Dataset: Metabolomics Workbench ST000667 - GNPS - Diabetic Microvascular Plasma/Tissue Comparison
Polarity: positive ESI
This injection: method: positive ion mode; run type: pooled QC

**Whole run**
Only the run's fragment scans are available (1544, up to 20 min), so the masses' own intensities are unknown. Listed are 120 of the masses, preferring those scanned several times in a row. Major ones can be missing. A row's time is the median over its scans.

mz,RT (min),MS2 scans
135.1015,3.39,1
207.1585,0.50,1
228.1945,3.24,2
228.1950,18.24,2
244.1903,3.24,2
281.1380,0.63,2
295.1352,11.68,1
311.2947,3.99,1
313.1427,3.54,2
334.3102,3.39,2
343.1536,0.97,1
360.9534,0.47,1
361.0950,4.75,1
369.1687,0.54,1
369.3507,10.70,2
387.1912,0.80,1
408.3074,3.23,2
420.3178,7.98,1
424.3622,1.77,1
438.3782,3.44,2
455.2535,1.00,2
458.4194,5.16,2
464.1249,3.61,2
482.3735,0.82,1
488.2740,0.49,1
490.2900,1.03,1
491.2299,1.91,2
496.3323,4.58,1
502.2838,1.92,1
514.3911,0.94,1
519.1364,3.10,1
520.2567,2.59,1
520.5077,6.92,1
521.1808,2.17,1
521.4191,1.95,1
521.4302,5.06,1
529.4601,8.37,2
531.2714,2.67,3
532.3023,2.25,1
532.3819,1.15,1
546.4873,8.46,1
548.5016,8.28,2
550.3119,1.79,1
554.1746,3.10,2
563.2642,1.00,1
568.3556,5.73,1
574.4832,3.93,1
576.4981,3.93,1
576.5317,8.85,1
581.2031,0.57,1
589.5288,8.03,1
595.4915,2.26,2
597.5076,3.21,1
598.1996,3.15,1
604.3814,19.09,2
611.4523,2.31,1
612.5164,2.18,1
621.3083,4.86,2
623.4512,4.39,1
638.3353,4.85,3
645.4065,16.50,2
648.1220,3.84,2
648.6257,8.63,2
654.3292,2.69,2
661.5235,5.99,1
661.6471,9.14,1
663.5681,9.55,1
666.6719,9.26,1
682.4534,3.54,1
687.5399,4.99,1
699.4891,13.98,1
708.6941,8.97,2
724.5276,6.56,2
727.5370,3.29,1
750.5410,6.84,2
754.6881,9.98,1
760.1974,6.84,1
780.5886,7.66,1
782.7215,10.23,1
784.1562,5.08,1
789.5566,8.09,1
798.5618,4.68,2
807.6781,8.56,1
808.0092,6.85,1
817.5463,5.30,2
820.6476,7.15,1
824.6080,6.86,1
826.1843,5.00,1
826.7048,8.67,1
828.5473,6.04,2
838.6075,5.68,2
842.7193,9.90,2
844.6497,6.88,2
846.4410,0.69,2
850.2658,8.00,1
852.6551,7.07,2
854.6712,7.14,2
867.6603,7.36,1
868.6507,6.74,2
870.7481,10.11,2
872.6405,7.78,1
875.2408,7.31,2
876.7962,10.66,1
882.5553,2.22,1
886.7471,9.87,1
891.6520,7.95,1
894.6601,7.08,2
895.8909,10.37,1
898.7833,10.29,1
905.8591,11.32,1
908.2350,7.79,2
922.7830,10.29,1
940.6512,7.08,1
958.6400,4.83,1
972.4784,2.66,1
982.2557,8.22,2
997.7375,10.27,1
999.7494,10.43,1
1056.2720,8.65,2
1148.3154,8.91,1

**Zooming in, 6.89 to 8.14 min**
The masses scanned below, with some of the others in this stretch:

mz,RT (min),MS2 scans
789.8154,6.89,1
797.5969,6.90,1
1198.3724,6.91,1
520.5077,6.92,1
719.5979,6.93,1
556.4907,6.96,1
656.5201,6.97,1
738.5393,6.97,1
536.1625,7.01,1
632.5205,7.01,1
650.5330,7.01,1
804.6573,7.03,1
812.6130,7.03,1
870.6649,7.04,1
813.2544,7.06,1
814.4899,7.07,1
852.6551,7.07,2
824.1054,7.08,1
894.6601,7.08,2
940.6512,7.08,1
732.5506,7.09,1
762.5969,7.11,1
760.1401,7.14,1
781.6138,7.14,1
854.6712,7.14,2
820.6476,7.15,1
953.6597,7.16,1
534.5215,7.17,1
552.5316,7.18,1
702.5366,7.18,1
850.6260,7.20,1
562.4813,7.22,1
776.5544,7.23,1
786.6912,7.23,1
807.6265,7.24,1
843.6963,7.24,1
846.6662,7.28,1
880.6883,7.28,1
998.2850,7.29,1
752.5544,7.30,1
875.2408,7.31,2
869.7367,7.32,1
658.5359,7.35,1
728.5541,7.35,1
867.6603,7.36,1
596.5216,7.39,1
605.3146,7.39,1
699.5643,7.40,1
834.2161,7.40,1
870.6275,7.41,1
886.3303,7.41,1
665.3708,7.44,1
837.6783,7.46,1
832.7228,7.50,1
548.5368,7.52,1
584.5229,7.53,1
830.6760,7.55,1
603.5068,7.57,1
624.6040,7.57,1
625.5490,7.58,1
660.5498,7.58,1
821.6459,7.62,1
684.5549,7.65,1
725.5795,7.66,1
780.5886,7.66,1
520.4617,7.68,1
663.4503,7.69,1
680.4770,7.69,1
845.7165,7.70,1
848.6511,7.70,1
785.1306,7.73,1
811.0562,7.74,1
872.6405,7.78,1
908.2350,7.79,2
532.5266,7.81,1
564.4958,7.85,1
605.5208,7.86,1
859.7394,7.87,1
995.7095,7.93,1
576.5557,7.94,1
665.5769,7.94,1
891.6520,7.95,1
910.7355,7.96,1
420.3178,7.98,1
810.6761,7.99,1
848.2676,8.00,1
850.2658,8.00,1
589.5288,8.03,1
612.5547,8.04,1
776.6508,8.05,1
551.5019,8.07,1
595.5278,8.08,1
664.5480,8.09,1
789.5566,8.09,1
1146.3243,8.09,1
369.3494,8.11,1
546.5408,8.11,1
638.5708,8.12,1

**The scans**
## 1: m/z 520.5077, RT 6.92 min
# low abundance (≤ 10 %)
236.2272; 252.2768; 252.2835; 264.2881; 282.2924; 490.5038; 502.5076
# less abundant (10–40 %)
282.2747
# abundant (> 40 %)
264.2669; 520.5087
[M+H-H2O]+ of Cer 18:1;O2/16:0, C34H67NO3 (rule-based lipid annotation).

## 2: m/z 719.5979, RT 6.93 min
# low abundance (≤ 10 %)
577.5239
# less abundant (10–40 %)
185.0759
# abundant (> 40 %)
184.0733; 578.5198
Lipid SM 35:0;O2 (C40H83N2O6P, [M+H]+); chains and positions are not fixed. Confidence 1.00.
Annotated peaks: 184.0733: C5H15NO4P+

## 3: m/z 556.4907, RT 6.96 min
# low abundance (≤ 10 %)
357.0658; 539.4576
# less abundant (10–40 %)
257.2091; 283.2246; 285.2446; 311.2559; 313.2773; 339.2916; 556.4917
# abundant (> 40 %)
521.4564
Level 3: DG 30:1 | C33H62O5 | [M+NH4]+.
Annotated peaks: 285.2446: C17H33O3+; 339.2916: C21H39O3+; 521.4564: C33H61O4+ loss of H2O + NH3; 556.4917: precursor

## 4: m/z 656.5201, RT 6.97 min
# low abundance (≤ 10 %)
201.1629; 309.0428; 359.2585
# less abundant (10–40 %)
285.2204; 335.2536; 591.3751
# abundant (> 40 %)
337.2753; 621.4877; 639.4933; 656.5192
DG 18:2_20:5, C41H66O5, [M+NH4]+; diacylglycerol by its class-specific fragments.
Annotated peaks: 201.1629: C15H21+; 285.2204: C20H29O+; 337.2753: C21H37O3+; 359.2585: C23H35O3+; 621.4877: C41H65O4+ loss of H2O + NH3; 656.5192: precursor

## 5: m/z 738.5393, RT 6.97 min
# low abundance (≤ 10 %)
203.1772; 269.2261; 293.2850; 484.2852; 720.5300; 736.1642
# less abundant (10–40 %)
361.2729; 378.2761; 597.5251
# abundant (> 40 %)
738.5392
Ion C42H77NO7P+, likely [M+H]+ of C42H76NO7P; structure open. Confidence 0.99. Class: Glycerophospholipids.
Annotated peaks: 269.2261: C20H29+; 293.2850: C20H37O+; 361.2729: C23H37O3+; 378.2761: C19H41NO4P+; 484.2852: C25H43NO6P+; 597.5251: C40H69O3+ loss of C2H8NO4P; 720.5300: C42H75NO6P+ loss of H2O; 738.5392: precursor

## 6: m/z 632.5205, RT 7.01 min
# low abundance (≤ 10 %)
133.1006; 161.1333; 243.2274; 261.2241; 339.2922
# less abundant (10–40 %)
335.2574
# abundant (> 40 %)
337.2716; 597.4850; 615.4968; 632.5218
diacylglycerol; DG 18:2_18:3; C39H66O5; [M+NH4]+. Chain lengths come from the fragments; sn-positions and double-bond positions are open.
Annotated peaks: 133.1006: C10H13+; 161.1333: C12H17+; 261.2241: C18H29O+; 335.2574: C21H35O3+; 337.2716: C21H37O3+; 339.2922: C21H39O3+; 597.4850: C39H65O4+ loss of H2O + NH3; 615.4968: C39H67O5+ loss of NH3; 632.5218: precursor

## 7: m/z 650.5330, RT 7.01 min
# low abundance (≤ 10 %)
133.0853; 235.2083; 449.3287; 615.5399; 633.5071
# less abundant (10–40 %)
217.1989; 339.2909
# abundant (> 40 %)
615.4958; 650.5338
Tentative composition C39H72NO6+. Another ion of the same compound would help confirm this. Confidence 0.87.
Annotated peaks: 339.2909: C21H39O3+; 615.4958: C39H67O5+ loss of H2O + NH3; 633.5071: C39H69O6+ loss of NH3; 650.5338: precursor

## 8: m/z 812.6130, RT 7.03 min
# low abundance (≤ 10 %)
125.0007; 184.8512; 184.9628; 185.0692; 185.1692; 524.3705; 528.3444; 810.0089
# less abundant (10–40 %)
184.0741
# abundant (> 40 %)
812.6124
phosphatidylcholine; PC 38:3; C46H86NO8P; [M+H]+.
Annotated peaks: 125.0007: C2H6O4P+; 184.0741: C5H15NO4P+; 524.3705: C26H55NO7P+; 528.3444: C28H51NO6P+; 812.6124: precursor

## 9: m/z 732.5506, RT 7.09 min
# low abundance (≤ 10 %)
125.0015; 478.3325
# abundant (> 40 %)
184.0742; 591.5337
Composition C40H79NO8P+; not identified further. Confidence 0.98. Class: Glycerophospholipids.
Annotated peaks: 184.0742: C5H15NO4P+; 591.5337: C38H71O4+ loss of C2H8NO4P

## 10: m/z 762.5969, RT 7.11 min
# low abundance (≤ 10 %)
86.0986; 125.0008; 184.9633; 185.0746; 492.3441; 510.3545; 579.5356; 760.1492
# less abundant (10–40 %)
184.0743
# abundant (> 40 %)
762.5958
PC 34:0, C42H84NO8P, [M+H]+; phosphatidylcholine by its class-specific fragments.
Annotated peaks: 125.0008: C2H6O4P+; 184.0743: C5H15NO4P+; 510.3545: C25H53NO7P+; 762.5958: precursor

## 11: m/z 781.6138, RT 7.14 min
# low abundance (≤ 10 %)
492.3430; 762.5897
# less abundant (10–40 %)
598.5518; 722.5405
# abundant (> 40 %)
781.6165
Composition C43H87N2NaO6P+; not identified further.

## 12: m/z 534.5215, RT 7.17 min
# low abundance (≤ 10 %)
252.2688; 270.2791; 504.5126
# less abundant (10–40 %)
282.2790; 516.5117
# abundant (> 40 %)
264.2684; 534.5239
Composition C35H68NO2+; not identified further. Confidence 1.00. Class: Sphingolipids.
Annotated peaks: 252.2688: C17H34N+; 264.2684: C18H34N+; 282.2790: C18H36NO+; 516.5117: C35H66NO+ loss of H2O; 534.5239: precursor

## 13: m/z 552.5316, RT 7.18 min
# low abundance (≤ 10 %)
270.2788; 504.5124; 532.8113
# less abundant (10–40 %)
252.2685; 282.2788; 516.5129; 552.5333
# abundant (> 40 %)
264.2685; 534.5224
The fragments point to ceramide: Cer 18:1;O2/17:0, C35H69NO3, [M+H]+.
Annotated peaks: 252.2685: C17H34N+; 264.2685: C18H34N+; 282.2788: C18H36NO+; 504.5124: C34H66NO+ loss of CH4O2; 516.5129: C35H66NO+ loss of 2 H2O; 534.5224: C35H68NO2+ loss of H2O; 552.5333: precursor

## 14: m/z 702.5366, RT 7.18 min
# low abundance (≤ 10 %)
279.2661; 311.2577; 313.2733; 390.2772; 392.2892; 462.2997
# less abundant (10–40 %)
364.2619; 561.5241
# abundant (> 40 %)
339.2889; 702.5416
Ion C39H77NO7P+, likely [M+H]+ of C39H76NO7P; structure open. Confidence 1.00. Class: Glycerophospholipids.
Annotated peaks: 311.2577: C19H35O3+; 313.2733: C19H37O3+; 339.2889: C21H39O3+; 390.2772: C20H41NO4P+; 462.2997: C23H45NO6P+; 561.5241: C37H69O3+ loss of C2H8NO4P; 702.5416: precursor

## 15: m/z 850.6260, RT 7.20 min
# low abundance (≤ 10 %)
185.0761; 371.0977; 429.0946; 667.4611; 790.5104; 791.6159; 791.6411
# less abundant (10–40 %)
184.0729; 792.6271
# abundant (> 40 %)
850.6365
Tentative composition C49H89NO8P+. Confidence 0.52.
Annotated peaks: 184.0729: C5H15NO4P+; 792.6271: C47H87NO6P+ loss of C2H2O2; 850.6365: precursor

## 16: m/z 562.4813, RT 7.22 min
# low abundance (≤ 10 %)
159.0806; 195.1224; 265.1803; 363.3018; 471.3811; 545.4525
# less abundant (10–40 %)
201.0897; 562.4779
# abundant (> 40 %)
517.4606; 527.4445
Tentative composition C35H64NO4+. Confidence 0.76.
Annotated peaks: 159.0806: C11H11O+; 517.4606: C34H61O3+ loss of CH3NO; 527.4445: C35H59O3+ loss of H2O + NH3; 562.4779: precursor
Candidates for C35H60O4 [M+NH4]+, with the chance of each: CC(C)CCCC1(C)C(CCC(C)C)CC2(CCC(C)C)C(=O)C1(C(=O)C(C)C)C(=O)C(CCC(C)C)=C2O: 0.18; other: 0.82

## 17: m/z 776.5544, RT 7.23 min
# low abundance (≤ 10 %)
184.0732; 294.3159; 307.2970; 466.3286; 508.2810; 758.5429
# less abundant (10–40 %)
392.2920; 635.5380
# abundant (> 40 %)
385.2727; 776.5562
Composition C45H79NO7P+; not identified further. Confidence 1.00. Class: Glycerophospholipids.
Annotated peaks: 184.0732: C5H15NO4P+; 392.2920: C20H43NO4P+; 508.2810: C27H43NO6P+; 776.5562: precursor

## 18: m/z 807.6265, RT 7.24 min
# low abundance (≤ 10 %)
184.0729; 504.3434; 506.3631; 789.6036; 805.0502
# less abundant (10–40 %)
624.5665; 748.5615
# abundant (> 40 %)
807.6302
Lipid SM 40:2;O2 (C45H89N2O6P, [M+Na]+); chains and positions are not fixed. Confidence 0.99.
Annotated peaks: 748.5615: C42H80NNaO6P+ loss of C3H9N; 807.6302: precursor

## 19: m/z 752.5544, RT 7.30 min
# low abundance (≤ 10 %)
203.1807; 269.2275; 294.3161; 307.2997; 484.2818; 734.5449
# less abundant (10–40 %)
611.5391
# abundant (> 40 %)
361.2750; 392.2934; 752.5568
Lipid PE O-38:5 (C43H78NO7P, [M+H]+); chains and positions are not fixed. Confidence 0.99.
Annotated peaks: 203.1807: C15H23+; 294.3161: C20H40N+; 307.2997: C21H39O+; 361.2750: C23H37O3+; 484.2818: C25H43NO6P+; 611.5391: C41H71O3+ loss of C2H8NO4P; 734.5449: C43H77NO6P+ loss of H2O; 752.5568: precursor

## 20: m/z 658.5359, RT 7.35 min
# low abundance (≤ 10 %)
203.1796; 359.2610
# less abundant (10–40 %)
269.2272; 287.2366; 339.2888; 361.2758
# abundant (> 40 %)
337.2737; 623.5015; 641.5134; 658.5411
Lipid: DG 38:6 (C41H68O5, [M+NH4]+).
Annotated peaks: 203.1796: C15H23+; 269.2272: C20H29+; 287.2366: C20H31O+; 337.2737: C21H37O3+; 339.2888: C21H39O3+; 359.2610: C23H35O3+; 361.2758: C23H37O3+; 623.5015: C41H67O4+ loss of H2O + NH3; 641.5134: C41H69O5+ loss of NH3; 658.5411: precursor

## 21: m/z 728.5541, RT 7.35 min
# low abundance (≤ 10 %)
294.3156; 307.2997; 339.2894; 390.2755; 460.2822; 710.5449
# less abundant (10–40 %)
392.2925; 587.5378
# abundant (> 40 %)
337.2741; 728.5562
A weak lead: PE O-36:3, C41H78NO7P, [M+H]+. Confidence 0.52.
Annotated peaks: 307.2997: C21H39O+; 337.2741: C21H37O3+; 339.2894: C21H39O3+; 460.2822: C23H43NO6P+; 587.5378: C39H71O3+ loss of C2H8NO4P; 728.5562: precursor

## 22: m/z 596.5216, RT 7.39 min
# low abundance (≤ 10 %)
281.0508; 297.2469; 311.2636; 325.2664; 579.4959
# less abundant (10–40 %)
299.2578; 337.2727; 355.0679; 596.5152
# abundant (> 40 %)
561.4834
Lipid: DG 15:0_18:2 (C36H66O5, [M+NH4]+). Chain lengths come from the fragments; sn-positions and double-bond positions are open.
Annotated peaks: 299.2578: C18H35O3+; 337.2727: C21H37O3+; 579.4959: C36H67O5+ loss of NH3

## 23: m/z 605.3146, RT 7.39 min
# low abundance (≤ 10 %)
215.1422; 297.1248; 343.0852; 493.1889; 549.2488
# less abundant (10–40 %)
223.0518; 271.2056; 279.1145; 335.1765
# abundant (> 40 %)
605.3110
Tentative: Bis (2,4-di-tert-butylphenyl) pentaerythritol diphosphite (C33H50O6P2, [M+H]+), CC(C)(C)c1ccc(OP2OCC3(CO2)COP(Oc2ccc(C(C)(C)C)cc2C(C)(C)C)OC3)c(C(C)(C)C)c1, or a close isomer.
Annotated peaks: 215.1422: C15H19O+; 271.2056: C19H27O+; 605.3110: precursor

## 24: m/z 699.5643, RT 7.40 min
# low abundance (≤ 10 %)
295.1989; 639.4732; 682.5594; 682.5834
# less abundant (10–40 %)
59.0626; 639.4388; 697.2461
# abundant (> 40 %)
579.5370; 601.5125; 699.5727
Composition C43H75N2O5+; not identified further. Another ion of the same compound would help confirm this. Confidence 0.93.
Annotated peaks: 579.5370: C37H71O4+ loss of C6H4N2O; 601.5125: C41H65N2O+; 699.5727: precursor

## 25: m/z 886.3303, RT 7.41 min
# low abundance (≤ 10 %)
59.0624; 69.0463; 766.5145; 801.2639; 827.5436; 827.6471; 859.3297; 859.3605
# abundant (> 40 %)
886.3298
Precursor loses HCN to 859.3297. Low-mass fragments fit 69.0463 C3H5N2+.

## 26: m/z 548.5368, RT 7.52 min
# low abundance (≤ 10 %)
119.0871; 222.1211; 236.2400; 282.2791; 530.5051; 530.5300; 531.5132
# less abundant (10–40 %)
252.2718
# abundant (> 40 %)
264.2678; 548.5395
The fragments point to ceramide: Cer 18:1;O2/18:0, C36H71NO3, [M+H-H2O]+.
Annotated peaks: 119.0871: C9H11+; 264.2678: C18H34N+; 282.2791: C18H36NO+; 530.5300: C36H68NO+ loss of H2O; 531.5132: C36H67O2+ loss of NH3; 548.5395: precursor

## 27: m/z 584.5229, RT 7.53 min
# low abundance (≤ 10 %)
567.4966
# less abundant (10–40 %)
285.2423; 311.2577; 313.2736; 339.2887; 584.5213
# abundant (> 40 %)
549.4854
Fragments are those of a diacylglycerol. Mass fits DG 32:1, C35H66O5, as [M+NH4]+.
Annotated peaks: 285.2423: C17H33O3+; 311.2577: C19H35O3+; 313.2736: C19H37O3+; 339.2887: C21H39O3+; 549.4854: C35H65O4+ loss of H2O + NH3; 567.4966: C35H67O5+ loss of NH3; 584.5213: precursor

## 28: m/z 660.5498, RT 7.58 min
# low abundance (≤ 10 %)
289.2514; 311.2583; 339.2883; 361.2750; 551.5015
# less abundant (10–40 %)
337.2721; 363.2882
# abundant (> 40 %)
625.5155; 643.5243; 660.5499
Lipid: DG 18:2_20:3 (C41H70O5, [M+NH4]+). Double-bond positions are not determined.
Annotated peaks: 337.2721: C21H37O3+; 339.2883: C21H39O3+; 363.2882: C23H39O3+; 625.5155: C41H69O4+ loss of H2O + NH3; 660.5499: precursor

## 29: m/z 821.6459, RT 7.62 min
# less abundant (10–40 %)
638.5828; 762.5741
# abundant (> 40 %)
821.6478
Ion C46H91N2NaO6P+, likely [M+Na]+ of C46H91N2O6P; structure open. Confidence 0.98. Class: Sphingolipids.
Annotated peaks: 762.5741: C43H82NNaO6P+ loss of C3H9N; 821.6478: precursor

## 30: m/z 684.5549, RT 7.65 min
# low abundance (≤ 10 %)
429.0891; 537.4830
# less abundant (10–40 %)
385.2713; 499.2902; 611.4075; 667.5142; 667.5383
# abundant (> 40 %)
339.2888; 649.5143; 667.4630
Composition C43H74NO5+; not identified further. This scan alone may not settle the call.

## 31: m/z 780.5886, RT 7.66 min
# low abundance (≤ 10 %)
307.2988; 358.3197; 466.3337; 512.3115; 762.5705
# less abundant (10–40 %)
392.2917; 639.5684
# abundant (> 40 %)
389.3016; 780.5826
Lipid PE O-40:5 (C45H82NO7P, [M+H]+), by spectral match. Compound class: ether phosphatidylethanolamine.
Annotated peaks: 307.2988: C21H39O+; 392.2917: C20H43NO4P+

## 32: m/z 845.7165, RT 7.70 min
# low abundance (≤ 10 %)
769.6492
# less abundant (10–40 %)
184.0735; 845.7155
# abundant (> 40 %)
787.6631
Probably HexCer 42:1;O3, C48H93NO9, as [M+NH4]+. This scan alone may not settle the call. Confidence 0.85.
Annotated peaks: 787.6631: C46H91O9+ loss of C2H6N2; 845.7155: precursor

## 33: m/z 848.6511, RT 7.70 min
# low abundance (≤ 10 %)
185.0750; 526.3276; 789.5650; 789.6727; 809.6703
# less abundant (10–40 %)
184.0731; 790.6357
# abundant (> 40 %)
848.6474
[M+H]+ of PC O-42:6, C50H90NO7P (rule-based lipid annotation).
Annotated peaks: 184.0731: C5H15NO4P+; 848.6474: precursor

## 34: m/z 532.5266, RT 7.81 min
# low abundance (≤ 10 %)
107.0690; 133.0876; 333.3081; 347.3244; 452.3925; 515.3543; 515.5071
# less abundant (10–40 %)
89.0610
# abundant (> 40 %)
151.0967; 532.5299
Ion C32H70NO4+, likely [M+NH4]+ of C32H66O4; structure open. Confidence 0.73.
Annotated peaks: 151.0967: C6H15O4+; 532.5299: precursor
Candidates for C32H66O4 [M+NH4]+, with the chance of each: 2-[2-(2-hexacosoxyethoxy)ethoxy]ethanol, CCCCCCCCCCCCCCCCCCCCCCCCCCOCCOCCOCCO: 0.37; 1-[2-[2-(2-tridecoxyethoxy)ethoxy]ethoxy]tridecane, CCCCCCCCCCCCCOCCOCCOCCOCCCCCCCCCCCCC: 0.12; other: 0.51

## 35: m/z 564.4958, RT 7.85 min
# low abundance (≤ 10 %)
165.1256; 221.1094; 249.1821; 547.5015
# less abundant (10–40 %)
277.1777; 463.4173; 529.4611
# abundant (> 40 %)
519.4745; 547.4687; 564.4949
Tentative composition C35H66NO4+. Confidence 0.53.
Annotated peaks: 463.4173: C30H55O3+ loss of C5H11NO; 519.4745: C34H63O3+ loss of CH3NO; 529.4611: C35H61O3+ loss of H2O + NH3; 547.4687: C35H63O4+ loss of NH3; 564.4949: precursor

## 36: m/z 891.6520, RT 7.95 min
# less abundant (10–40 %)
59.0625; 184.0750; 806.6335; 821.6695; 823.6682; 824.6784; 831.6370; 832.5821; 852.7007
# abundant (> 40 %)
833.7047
Precursor loses C3H9N to 832.5821, C2H4O2 to 831.6370.

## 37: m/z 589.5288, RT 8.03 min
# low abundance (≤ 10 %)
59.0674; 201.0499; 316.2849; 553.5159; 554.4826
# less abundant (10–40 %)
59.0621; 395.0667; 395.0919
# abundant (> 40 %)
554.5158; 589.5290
Tentative composition C37H69N2O3+. Another ion of the same compound would help confirm this. Confidence 0.58.
Annotated peaks: 316.2849: C18H38NO3+; 589.5290: precursor

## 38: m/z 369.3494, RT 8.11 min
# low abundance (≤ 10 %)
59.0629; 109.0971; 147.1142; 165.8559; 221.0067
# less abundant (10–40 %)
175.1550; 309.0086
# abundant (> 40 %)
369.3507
Tentative composition C27H45+. Possibly formed in the source.

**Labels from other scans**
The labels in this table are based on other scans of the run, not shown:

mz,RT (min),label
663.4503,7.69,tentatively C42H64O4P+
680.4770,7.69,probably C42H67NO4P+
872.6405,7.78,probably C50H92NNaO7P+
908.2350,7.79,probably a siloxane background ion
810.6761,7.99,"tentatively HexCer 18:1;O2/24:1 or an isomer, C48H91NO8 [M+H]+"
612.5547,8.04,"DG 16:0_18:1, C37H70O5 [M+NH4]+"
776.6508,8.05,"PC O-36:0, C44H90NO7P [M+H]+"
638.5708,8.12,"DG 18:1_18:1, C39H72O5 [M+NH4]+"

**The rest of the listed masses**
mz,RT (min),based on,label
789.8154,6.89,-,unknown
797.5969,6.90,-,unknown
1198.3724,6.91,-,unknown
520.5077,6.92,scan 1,"Cer 18:1;O2/16:0, C34H67NO3 [M+H-H2O]+"
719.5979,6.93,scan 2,"SM 35:0;O2, C40H83N2O6P [M+H]+"
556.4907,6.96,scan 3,"DG 30:1, C33H62O5 [M+NH4]+"
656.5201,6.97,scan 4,"DG 18:2_20:5, C41H66O5 [M+NH4]+"
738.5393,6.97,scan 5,probably C42H76NO7P [M+H]+
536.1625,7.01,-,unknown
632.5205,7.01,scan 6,"DG 18:2_18:3, C39H66O5 [M+NH4]+"
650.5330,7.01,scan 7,tentatively C39H72NO6+
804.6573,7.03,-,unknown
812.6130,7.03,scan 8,"PC 38:3, C46H86NO8P [M+H]+"
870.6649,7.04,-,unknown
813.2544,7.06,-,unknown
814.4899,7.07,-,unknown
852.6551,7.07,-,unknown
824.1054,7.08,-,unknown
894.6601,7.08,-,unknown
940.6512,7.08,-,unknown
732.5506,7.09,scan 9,C40H79NO8P+
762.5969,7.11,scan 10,"PC 34:0, C42H84NO8P [M+H]+"
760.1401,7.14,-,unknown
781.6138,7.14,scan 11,probably C43H87N2NaO6P+
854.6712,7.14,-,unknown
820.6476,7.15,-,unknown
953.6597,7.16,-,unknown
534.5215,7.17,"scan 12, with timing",probably [M+H-H2O]+ of the molecule that gives 552.5316 (Cer 18:1;O2/17:0)
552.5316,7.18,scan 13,"Cer 18:1;O2/17:0, C35H69NO3 [M+H]+"
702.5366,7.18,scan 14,probably C39H76NO7P [M+H]+
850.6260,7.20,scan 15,tentatively C49H89NO8P+
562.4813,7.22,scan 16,tentatively C35H64NO4+
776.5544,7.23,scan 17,C45H79NO7P+
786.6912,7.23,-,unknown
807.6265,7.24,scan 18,"SM 40:2;O2, C45H89N2O6P [M+Na]+"
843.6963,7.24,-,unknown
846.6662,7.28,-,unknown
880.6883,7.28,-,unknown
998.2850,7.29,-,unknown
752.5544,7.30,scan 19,"PE O-38:5, C43H78NO7P [M+H]+"
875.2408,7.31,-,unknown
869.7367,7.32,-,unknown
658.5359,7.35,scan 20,"DG 38:6, C41H68O5 [M+NH4]+"
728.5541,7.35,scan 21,"tentatively PE O-36:3, C41H78NO7P [M+H]+"
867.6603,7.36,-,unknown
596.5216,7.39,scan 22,"DG 15:0_18:2, C36H66O5 [M+NH4]+"
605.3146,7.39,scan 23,"tentatively Bis (2,4-di-tert-butylphenyl) pentaerythritol diphosphite or an isomer, C33H50O6P2 [M+H]+, usually a lab contaminant"
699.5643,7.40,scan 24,probably C43H75N2O5+
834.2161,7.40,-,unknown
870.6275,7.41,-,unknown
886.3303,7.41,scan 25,unknown
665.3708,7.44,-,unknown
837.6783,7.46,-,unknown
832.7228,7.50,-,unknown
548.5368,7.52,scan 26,"Cer 18:1;O2/18:0, C36H71NO3 [M+H-H2O]+"
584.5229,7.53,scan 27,"DG 32:1, C35H66O5 [M+NH4]+"
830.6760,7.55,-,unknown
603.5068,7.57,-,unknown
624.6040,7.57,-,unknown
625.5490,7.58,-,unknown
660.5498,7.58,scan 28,"DG 18:2_20:3, C41H70O5 [M+NH4]+"
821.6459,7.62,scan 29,probably C46H91N2O6P [M+Na]+
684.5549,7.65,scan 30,probably C43H74NO5+
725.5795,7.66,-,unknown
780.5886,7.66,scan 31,"putatively PE O-40:5, C45H82NO7P [M+H]+"
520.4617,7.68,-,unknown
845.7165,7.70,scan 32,"likely HexCer 42:1;O3, C48H93NO9 [M+NH4]+"
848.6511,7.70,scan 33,"PC O-42:6, C50H90NO7P [M+H]+"
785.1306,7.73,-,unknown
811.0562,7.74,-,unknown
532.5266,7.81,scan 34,probably C32H66O4 [M+NH4]+
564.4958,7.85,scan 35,tentatively C35H66NO4+
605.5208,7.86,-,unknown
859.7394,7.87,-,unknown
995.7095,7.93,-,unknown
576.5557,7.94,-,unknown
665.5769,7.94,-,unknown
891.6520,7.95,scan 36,unknown
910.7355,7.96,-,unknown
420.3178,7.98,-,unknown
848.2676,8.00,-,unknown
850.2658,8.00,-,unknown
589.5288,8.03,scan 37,tentatively C37H69N2O3+
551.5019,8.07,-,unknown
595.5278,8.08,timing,probably [M+H]+ of the molecule that gives 612.5547 (DG 16:0_18:1)
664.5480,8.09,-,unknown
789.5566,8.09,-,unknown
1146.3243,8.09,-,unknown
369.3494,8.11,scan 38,tentatively C27H45+
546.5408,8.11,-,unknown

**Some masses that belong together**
- At 7.18 min, 2 masses probably come from one molecule, Cer 18:1;O2/17:0 (C35H69NO3): 552.5316 [M+H]+ and 534.5215 [M+H-H2O]+.
- At 8.04 min, 2 masses probably come from one molecule, DG 16:0_18:1 (C37H70O5): 612.5547 [M+NH4]+ and 595.5278 [M+H]+.